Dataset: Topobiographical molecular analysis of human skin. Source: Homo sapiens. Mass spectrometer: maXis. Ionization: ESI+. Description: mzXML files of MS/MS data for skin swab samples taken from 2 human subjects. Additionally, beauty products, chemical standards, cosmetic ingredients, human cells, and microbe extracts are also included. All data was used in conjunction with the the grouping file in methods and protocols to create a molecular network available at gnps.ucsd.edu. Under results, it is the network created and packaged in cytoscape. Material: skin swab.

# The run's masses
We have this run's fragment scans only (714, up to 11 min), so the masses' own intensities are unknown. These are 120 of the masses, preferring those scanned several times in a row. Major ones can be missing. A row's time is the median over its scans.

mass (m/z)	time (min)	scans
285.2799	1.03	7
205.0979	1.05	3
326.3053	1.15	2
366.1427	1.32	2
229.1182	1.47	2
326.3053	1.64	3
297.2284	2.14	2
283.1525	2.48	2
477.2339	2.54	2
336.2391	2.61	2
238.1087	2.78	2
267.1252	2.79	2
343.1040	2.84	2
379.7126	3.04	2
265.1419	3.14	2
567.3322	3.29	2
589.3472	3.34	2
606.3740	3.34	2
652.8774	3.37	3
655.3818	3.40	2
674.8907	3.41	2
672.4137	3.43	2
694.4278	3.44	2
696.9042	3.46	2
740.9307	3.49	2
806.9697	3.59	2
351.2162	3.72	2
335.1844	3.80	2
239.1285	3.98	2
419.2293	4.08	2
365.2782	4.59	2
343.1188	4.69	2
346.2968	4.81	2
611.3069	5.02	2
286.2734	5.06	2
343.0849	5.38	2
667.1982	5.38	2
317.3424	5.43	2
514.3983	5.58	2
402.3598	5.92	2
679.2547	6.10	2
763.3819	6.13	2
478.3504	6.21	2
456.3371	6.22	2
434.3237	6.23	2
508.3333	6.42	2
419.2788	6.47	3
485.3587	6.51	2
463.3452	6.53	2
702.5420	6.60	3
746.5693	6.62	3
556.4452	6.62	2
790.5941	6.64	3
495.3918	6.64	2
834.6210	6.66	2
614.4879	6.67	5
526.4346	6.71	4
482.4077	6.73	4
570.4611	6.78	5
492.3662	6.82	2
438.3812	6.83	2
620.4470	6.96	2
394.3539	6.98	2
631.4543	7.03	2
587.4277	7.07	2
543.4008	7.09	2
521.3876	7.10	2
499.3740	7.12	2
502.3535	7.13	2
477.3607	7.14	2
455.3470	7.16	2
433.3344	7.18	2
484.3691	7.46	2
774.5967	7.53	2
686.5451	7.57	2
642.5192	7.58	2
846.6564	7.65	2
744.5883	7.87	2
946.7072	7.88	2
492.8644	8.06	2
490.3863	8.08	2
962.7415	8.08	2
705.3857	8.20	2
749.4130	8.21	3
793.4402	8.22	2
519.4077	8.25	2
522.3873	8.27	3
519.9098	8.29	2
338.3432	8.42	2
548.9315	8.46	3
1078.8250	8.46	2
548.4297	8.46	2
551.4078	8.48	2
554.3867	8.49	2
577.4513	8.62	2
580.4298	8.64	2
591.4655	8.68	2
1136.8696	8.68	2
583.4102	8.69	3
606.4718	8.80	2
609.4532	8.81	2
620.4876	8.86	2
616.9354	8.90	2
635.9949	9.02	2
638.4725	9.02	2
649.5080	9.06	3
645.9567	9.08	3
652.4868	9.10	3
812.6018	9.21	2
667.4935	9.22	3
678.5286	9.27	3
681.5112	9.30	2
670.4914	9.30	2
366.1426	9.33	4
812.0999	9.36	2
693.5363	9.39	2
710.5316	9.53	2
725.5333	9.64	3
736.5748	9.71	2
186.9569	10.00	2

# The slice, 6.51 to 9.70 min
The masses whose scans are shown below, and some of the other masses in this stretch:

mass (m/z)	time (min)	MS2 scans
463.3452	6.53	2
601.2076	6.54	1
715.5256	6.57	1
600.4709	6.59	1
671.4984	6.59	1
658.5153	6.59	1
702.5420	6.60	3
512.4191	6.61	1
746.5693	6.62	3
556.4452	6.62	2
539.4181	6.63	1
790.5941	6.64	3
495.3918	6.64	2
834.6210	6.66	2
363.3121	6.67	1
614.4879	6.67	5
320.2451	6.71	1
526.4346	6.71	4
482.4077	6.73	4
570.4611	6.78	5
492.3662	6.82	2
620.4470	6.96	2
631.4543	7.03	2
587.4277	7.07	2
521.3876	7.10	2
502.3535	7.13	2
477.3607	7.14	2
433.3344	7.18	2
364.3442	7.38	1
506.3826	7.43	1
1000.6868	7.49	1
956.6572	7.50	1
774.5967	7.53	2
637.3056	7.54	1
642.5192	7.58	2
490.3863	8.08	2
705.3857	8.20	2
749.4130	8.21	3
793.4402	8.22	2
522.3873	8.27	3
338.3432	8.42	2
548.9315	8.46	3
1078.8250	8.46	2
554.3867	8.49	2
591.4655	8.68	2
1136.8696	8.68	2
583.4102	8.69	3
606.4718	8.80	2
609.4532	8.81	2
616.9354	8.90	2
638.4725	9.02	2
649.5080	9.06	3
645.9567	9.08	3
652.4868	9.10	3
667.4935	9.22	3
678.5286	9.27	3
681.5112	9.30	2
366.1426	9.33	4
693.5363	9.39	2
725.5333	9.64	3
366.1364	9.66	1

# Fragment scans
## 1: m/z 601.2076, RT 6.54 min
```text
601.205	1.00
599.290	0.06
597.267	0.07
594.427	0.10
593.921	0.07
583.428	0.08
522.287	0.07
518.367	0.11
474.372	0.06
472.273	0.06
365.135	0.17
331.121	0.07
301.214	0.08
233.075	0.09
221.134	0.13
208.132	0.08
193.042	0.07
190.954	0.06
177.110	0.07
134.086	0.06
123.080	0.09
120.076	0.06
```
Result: Tentative composition C32H34NaO10+. Another ion of the same compound would help confirm this.

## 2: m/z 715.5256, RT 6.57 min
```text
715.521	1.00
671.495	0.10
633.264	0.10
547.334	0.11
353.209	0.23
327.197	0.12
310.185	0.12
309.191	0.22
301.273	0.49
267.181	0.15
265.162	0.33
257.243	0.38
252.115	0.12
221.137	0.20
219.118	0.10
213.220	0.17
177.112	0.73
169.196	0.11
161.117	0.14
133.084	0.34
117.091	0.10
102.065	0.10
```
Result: Likely formula C36H74O13 ([M+H]+, ion C36H75O13+). (p = 0.75).
Peaks: 715.521 = precursor | 671.495 = C34H71O12+ (loss of C2H4O) | 547.334 = C24H51O13+ | 353.209 = C23H29O3+ | 309.191 = C14H29O7+ | 301.273 = C18H37O3+ | 267.181 = C12H27O6+ | 265.162 = C12H25O6+ | 257.243 = C16H33O2+ | 221.137 = C10H21O5+ | 219.118 = C17H15+ | 213.220 = C14H29O+ | 177.112 = C8H17O4+ | 169.196 = C12H25+ | 161.117 = C8H17O3+ | 133.084 = C6H13O3+ | 117.091 = C6H13O2+
Chance of each structure for C36H74O13 [M+H]+: CCCCCCCCCCCCOCCOCCOCCOCCOCCOCCOCCOCCOCCOCCOCCOCCO: 0.38 | CCCCCCCCCCCCC(O)COCCOCCOCCOCCOCCOCCOCCOCCOCCOCCOCCO: 0.05 | none of these: 0.57

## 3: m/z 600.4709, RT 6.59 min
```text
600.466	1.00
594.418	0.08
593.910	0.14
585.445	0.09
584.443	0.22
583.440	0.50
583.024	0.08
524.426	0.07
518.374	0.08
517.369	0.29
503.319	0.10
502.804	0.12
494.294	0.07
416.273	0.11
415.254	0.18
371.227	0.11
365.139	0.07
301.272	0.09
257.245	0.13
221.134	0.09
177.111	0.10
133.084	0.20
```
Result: [M+NH4]+ of C30H62O10; a weak lead is Polidocanol, CCCCCCCCCCCCOCCOCCOCCOCCOCCOCCOCCOCCOCCO or something close to it.

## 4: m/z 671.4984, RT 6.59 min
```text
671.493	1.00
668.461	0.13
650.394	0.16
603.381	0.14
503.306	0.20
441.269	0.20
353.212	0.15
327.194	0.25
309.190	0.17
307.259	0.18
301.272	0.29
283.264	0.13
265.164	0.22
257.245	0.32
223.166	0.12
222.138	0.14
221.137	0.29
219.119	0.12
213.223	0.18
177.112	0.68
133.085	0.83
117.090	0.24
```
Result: [M+H]+ of C34H70O12; a weak lead is CCCCCCCCCCCCOCCOCCOCCOCCOCCOCCOCCOCCOCCOCCOCCO or something close to it. (p = 0.50). Likely class: Organooxygen compounds. This scan alone may not settle the call.
Peaks: 671.493 = precursor | 503.306 = C22H47O12+ | 441.269 = C20H41O10+ | 327.194 = C21H27O3+ | 309.190 = C14H29O7+ | 307.259 = C20H35O2+ | 301.272 = C18H37O3+ | 283.264 = C18H35O2+ | 265.164 = C12H25O6+ | 257.245 = C16H33O2+ | 223.166 = C14H23O2+ | 221.137 = C10H21O5+ | 219.119 = C10H19O5+ | 213.223 = C14H29O+ | 177.112 = C8H17O4+ | 133.085 = C6H13O3+ | 117.090 = C6H13O2+
Chance of each structure for C34H70O12 [M+H]+: CCCCCCCCCCCCOCCOCCOCCOCCOCCOCCOCCOCCOCCOCCOCCO: 0.36 | none of these: 0.64

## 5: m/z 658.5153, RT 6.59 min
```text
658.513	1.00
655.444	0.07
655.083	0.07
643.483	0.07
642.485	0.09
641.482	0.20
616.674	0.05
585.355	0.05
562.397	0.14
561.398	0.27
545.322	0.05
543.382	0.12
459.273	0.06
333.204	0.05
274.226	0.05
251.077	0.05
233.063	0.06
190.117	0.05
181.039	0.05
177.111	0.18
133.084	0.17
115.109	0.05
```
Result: Tentative composition C33H72NO11+. This scan alone may not settle the call.

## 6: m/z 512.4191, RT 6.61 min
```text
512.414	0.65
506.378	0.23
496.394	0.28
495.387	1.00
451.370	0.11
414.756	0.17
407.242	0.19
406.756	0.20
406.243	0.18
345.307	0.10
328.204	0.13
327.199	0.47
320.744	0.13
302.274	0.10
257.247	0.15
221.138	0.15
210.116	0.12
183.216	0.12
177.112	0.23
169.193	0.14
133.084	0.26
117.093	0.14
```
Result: [M+NH4]+ of C26H54O8; probably Dodecylheptaglycol, CCCCCCCCCCCCOCCOCCOCCOCCOCCOCCOCCO or a near isomer. (p = 0.72).
Peaks: 512.414 = precursor | 495.387 = C26H55O8+ (loss of NH3) | 327.199 = C14H31O8+ | 257.247 = C16H33O2+ | 221.138 = C10H21O5+ | 177.112 = C8H17O4+ | 169.193 = C12H25+ | 133.084 = C6H13O3+

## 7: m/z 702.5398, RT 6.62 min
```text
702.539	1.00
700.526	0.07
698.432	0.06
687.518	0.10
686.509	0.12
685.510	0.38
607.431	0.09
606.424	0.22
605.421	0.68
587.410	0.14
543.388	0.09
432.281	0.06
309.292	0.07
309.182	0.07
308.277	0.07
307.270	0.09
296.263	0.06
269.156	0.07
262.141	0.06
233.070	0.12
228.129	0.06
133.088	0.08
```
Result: Tentative composition C35H76NO12+. This scan alone may not settle the call.

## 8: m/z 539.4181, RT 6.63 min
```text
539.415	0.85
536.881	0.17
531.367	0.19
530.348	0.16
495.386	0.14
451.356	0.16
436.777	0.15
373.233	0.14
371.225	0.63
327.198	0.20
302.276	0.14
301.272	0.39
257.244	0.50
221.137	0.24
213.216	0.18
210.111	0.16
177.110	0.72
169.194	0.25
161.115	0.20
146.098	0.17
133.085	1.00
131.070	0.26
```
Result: Likely formula C28H58O9 ([M+H]+, ion C28H59O9+). (p = 0.89).
Peaks: 539.415 = precursor | 495.386 = C26H55O8+ (loss of C2H4O) | 451.356 = C24H51O7+ (loss of C4H8O2) | 371.225 = C16H35O9+ | 327.198 = C14H31O8+ | 301.272 = C18H37O3+ | 257.244 = C16H33O2+ | 221.137 = C10H21O5+ | 177.110 = C8H17O4+ | 169.194 = C12H25+ | 161.115 = C8H17O3+ | 133.085 = C6H13O3+ | 131.070 = C6H11O3+
Chance of each structure for C28H58O9 [M+H]+: Octaethylene glycol monododecyl ether, CCCCCCCCCCCCOCCOCCOCCOCCOCCOCCOCCOCCO: 0.47 | CCCCCCCCCCCCC(O)COCCOCCOCCOCCOCCOCCOCCO: 0.05 | none of these: 0.48

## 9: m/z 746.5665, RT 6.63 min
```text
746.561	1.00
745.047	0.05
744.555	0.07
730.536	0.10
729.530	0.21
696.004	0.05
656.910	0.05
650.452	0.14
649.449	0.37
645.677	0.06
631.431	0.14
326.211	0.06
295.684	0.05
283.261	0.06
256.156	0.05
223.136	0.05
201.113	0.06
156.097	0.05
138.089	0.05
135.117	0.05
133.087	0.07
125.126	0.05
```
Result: Tentative composition C37H80NO13+. This scan alone may not settle the call.

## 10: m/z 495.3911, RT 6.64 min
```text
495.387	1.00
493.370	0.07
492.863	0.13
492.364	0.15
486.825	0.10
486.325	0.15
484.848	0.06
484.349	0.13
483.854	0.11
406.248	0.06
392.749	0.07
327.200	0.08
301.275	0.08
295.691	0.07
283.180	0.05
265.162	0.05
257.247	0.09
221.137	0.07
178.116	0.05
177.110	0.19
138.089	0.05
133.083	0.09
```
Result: Comes out with scan 6, and together they fit one molecule, C26H54O8, as [M+NH4]+ there and [M+H]+ here. The ion is then C26H55O8+.

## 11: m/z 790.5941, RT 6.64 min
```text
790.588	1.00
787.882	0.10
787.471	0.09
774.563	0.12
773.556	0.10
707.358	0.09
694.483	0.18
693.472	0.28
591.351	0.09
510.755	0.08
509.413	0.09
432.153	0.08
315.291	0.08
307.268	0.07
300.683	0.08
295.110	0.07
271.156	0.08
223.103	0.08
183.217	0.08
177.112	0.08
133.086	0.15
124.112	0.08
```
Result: Tentative composition C39H84NO14+. This scan alone may not settle the call.

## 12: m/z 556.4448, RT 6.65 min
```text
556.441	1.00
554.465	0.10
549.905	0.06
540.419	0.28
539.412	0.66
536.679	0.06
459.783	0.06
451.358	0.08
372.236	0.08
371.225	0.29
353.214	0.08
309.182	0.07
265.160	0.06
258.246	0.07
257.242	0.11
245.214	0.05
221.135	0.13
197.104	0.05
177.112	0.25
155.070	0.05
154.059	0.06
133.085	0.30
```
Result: Comes out with scan 8, and together they fit one molecule, C28H58O9, as [M+H]+ there and [M+NH4]+ here. The ion is then C28H62NO9+.
Peaks: 556.441 = precursor | 539.412 = C28H59O9+ (loss of NH3) | 451.358 = C24H51O7+ | 371.225 = C16H35O9+ | 221.135 = C10H21O5+ | 177.112 = C8H17O4+ | 155.070 = C8H11O3+ | 133.085 = C6H13O3+
Chance of each structure for C28H58O9 [M+NH4]+: Octaethylene glycol monododecyl ether, CCCCCCCCCCCCOCCOCCOCCOCCOCCOCCOCCOCCO: 0.47 | none of these: 0.53

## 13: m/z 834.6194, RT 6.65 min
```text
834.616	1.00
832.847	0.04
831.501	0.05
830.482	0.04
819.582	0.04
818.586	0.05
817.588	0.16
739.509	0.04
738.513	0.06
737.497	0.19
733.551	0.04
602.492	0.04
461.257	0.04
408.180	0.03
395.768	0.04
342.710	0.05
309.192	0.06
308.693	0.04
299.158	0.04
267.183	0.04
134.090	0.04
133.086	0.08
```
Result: Tentative composition C41H88NO15+. This scan alone may not settle the call.

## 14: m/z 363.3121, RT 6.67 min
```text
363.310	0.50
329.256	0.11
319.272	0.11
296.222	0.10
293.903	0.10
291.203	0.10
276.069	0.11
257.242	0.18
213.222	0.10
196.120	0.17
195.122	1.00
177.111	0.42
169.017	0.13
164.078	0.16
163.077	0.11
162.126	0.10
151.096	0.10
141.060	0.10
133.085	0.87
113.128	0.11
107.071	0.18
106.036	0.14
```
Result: [M+H]+ of C20H42O5; a weak lead is 3,6,9,12-Tetraoxatetracosan-1-ol, CCCCCCCCCCCCOCCOCCOCCOCCO or something close to it. (p = 0.55). Likely class: Organooxygen compounds.
Peaks: 363.310 = precursor | 213.222 = C14H29O+ | 195.122 = C8H19O5+ | 151.096 = C6H15O4+ | 107.071 = C4H11O3+

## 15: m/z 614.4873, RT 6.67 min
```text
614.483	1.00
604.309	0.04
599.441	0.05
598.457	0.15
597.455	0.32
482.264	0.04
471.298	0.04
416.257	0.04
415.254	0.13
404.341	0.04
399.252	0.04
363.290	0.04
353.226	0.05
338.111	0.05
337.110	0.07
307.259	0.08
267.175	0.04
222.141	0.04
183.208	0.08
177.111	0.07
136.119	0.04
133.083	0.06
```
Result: Tentative composition C31H68NO10+. This scan alone may not settle the call.

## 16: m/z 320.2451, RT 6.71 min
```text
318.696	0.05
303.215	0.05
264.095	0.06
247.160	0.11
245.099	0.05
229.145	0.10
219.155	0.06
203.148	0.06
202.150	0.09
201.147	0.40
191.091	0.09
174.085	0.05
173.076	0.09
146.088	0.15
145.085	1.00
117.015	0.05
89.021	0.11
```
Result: Likely formula C16H30O5 ([M+NH4]+, ion C16H34NO5+). (p = 0.93).
Peaks: 303.215 = C16H31O5+ (loss of NH3) | 201.147 = C11H21O3+ | 191.091 = C8H15O5+ | 145.085 = C7H13O3+ | 89.021 = C3H5O3+

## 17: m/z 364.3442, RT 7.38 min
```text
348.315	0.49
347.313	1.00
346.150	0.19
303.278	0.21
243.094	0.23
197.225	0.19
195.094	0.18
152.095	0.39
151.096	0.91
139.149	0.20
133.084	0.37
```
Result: Ion formula C20H46NO4+; adduct and structure open. (p = 0.95).
Peaks: 347.313 = C20H43O4+ (loss of NH3) | 197.225 = C14H29+ | 151.096 = C6H15O4+ | 139.149 = C10H19+

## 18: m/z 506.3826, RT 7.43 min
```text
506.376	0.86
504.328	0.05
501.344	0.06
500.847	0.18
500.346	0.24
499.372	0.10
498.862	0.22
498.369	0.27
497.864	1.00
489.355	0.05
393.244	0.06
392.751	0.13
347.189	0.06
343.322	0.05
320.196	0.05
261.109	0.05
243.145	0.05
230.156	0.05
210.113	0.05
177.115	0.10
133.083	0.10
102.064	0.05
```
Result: Tentative composition C28H53NNaO5+. Another ion of the same compound would help confirm this. Some main peaks are unassigned, so the spectrum may be mixed.

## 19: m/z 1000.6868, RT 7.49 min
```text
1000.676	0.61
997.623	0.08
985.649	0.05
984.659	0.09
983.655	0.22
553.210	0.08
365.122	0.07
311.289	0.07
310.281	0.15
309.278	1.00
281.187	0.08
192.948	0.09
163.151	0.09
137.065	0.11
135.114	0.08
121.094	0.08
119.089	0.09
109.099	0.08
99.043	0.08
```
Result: Tentative composition C52H100NNaO13P+. Another ion of the same compound would help confirm this. (p = 0.57).
Peaks: 1000.676 = precursor | 983.655 = C52H97NaO13P+ (loss of NH3) | 311.289 = C20H39O2+ | 192.948 = C2H3NaO7P+

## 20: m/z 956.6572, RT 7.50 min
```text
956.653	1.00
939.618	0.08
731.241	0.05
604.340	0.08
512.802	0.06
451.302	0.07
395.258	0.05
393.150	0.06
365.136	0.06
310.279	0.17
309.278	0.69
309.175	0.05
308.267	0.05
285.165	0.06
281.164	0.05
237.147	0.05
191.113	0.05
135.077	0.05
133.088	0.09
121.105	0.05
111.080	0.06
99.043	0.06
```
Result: Tentative composition C50H96NNaO12P+. Another ion of the same compound would help confirm this. (p = 0.70).
Peaks: 956.653 = precursor | 939.618 = C50H93NaO12P+ (loss of NH3) | 604.340 = C26H55NO12P+ | 135.077 = C7H12NaO+ | 111.080 = C7H11O+

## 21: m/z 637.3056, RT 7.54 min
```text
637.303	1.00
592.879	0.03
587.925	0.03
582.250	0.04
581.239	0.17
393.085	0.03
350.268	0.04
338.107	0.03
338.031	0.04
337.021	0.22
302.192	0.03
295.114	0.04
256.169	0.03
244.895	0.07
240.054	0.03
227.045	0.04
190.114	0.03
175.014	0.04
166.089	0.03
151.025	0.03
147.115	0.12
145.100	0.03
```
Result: Tentative composition C23H46N6NaO13+. This scan alone may not settle the call. (p = 0.71).
Peaks: 637.303 = precursor | 582.250 = C20H41N5NaO13+ (loss of C3H5N) | 581.239 = C19H38N6NaO13+ (loss of C4H8) | 256.169 = C17H22NO+ | 145.100 = C11H13+

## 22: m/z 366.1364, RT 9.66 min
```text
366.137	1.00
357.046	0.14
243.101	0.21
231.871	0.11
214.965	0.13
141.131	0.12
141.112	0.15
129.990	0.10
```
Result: Tentative composition C18H19F2N2O4+. The selected precursor is its M+1 isotope peak.

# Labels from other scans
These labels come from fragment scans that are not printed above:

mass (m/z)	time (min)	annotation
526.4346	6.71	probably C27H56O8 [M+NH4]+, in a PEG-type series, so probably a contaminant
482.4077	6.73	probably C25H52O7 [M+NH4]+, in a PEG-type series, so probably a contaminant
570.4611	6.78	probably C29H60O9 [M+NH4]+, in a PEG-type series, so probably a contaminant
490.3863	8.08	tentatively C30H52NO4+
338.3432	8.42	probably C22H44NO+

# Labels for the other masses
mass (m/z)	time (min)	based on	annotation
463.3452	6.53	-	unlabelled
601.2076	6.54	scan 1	tentatively C32H34NaO10+
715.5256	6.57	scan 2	probably C36H74O13 [M+H]+
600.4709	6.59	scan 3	tentatively Polidocanol or an isomer, C30H62O10 [M+NH4]+, usually a lab contaminant
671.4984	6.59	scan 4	tentatively CCCCCCCCCCCCOCCOCCOCCOCCOCCOCCOCCOCCOCCOCCOCCO or an isomer, C34H70O12 [M+H]+, usually a lab contaminant
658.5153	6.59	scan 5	tentatively C33H72NO11+, in a PEG-type series, so probably a contaminant
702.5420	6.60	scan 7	tentatively C35H76NO12+, in a PEG-type series, so probably a contaminant
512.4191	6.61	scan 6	likely Dodecylheptaglycol or an isomer, C26H54O8 [M+NH4]+, usually a lab contaminant
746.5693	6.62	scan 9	tentatively C37H80NO13+, in a PEG-type series, so probably a contaminant
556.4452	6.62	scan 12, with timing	probably [M+NH4]+ of the molecule that gives 539.4181 (C28H58O9)
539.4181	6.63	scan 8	probably C28H58O9 [M+H]+
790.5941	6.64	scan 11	tentatively C39H84NO14+, in a PEG-type series, so probably a contaminant
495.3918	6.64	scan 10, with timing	probably [M+H]+ of the molecule that gives 512.4191 (likely Dodecylheptaglycol or an isomer), usually a lab contaminant
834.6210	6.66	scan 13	tentatively C41H88NO15+, in a PEG-type series, so probably a contaminant
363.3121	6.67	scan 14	tentatively 3,6,9,12-Tetraoxatetracosan-1-ol or an isomer, C20H42O5 [M+H]+, usually a lab contaminant
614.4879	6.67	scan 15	tentatively C31H68NO10+, in a PEG-type series, so probably a contaminant
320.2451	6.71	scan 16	probably C16H30O5 [M+NH4]+
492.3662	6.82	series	probably a PEG-type polymer or detergent, in a series with steps of C2H4O
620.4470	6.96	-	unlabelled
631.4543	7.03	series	probably a PEG-type polymer or detergent, in a series with steps of C2H4O
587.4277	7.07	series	probably a PEG-type polymer or detergent, in a series with steps of C2H4O
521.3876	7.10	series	probably a PEG-type polymer or detergent, in a series with steps of C2H4O
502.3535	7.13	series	probably a PEG-type polymer or detergent, in a series with steps of C2H4O
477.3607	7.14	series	probably a PEG-type polymer or detergent, in a series with steps of C2H4O
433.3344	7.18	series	probably a PEG-type polymer or detergent, in a series with steps of C2H4O
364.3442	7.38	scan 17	C20H46NO4+
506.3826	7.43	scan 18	tentatively C28H53NNaO5+ (the spectrum may be mixed), in a PEG-type series, so probably a contaminant
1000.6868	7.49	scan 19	tentatively C52H100NNaO13P+
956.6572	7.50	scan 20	tentatively C50H96NNaO12P+
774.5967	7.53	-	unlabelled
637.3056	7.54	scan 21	tentatively C23H46N6NaO13+
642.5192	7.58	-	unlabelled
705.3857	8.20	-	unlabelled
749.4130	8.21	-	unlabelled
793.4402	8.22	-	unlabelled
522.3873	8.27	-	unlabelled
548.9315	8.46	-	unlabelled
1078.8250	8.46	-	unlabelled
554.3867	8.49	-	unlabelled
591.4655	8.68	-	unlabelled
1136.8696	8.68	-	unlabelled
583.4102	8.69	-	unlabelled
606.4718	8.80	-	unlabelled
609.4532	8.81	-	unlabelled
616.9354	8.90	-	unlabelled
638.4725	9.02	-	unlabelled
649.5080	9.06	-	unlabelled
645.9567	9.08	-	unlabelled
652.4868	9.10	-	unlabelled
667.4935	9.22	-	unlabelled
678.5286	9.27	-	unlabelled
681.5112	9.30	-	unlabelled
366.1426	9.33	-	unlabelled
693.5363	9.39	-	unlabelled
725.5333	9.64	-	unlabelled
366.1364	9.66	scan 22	perhaps an isotope peak of C18H19F2N2O4+

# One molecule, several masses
- At 6.61 min, 2 masses probably come from one molecule, likely Dodecylheptaglycol or an isomer (C26H54O8), usually a lab contaminant: 512.4191 [M+NH4]+ and 495.3918 [M+H]+.
- At 6.63 min, 2 masses probably come from one molecule, C28H58O9: 539.4181 [M+H]+ and 556.4452 [M+NH4]+.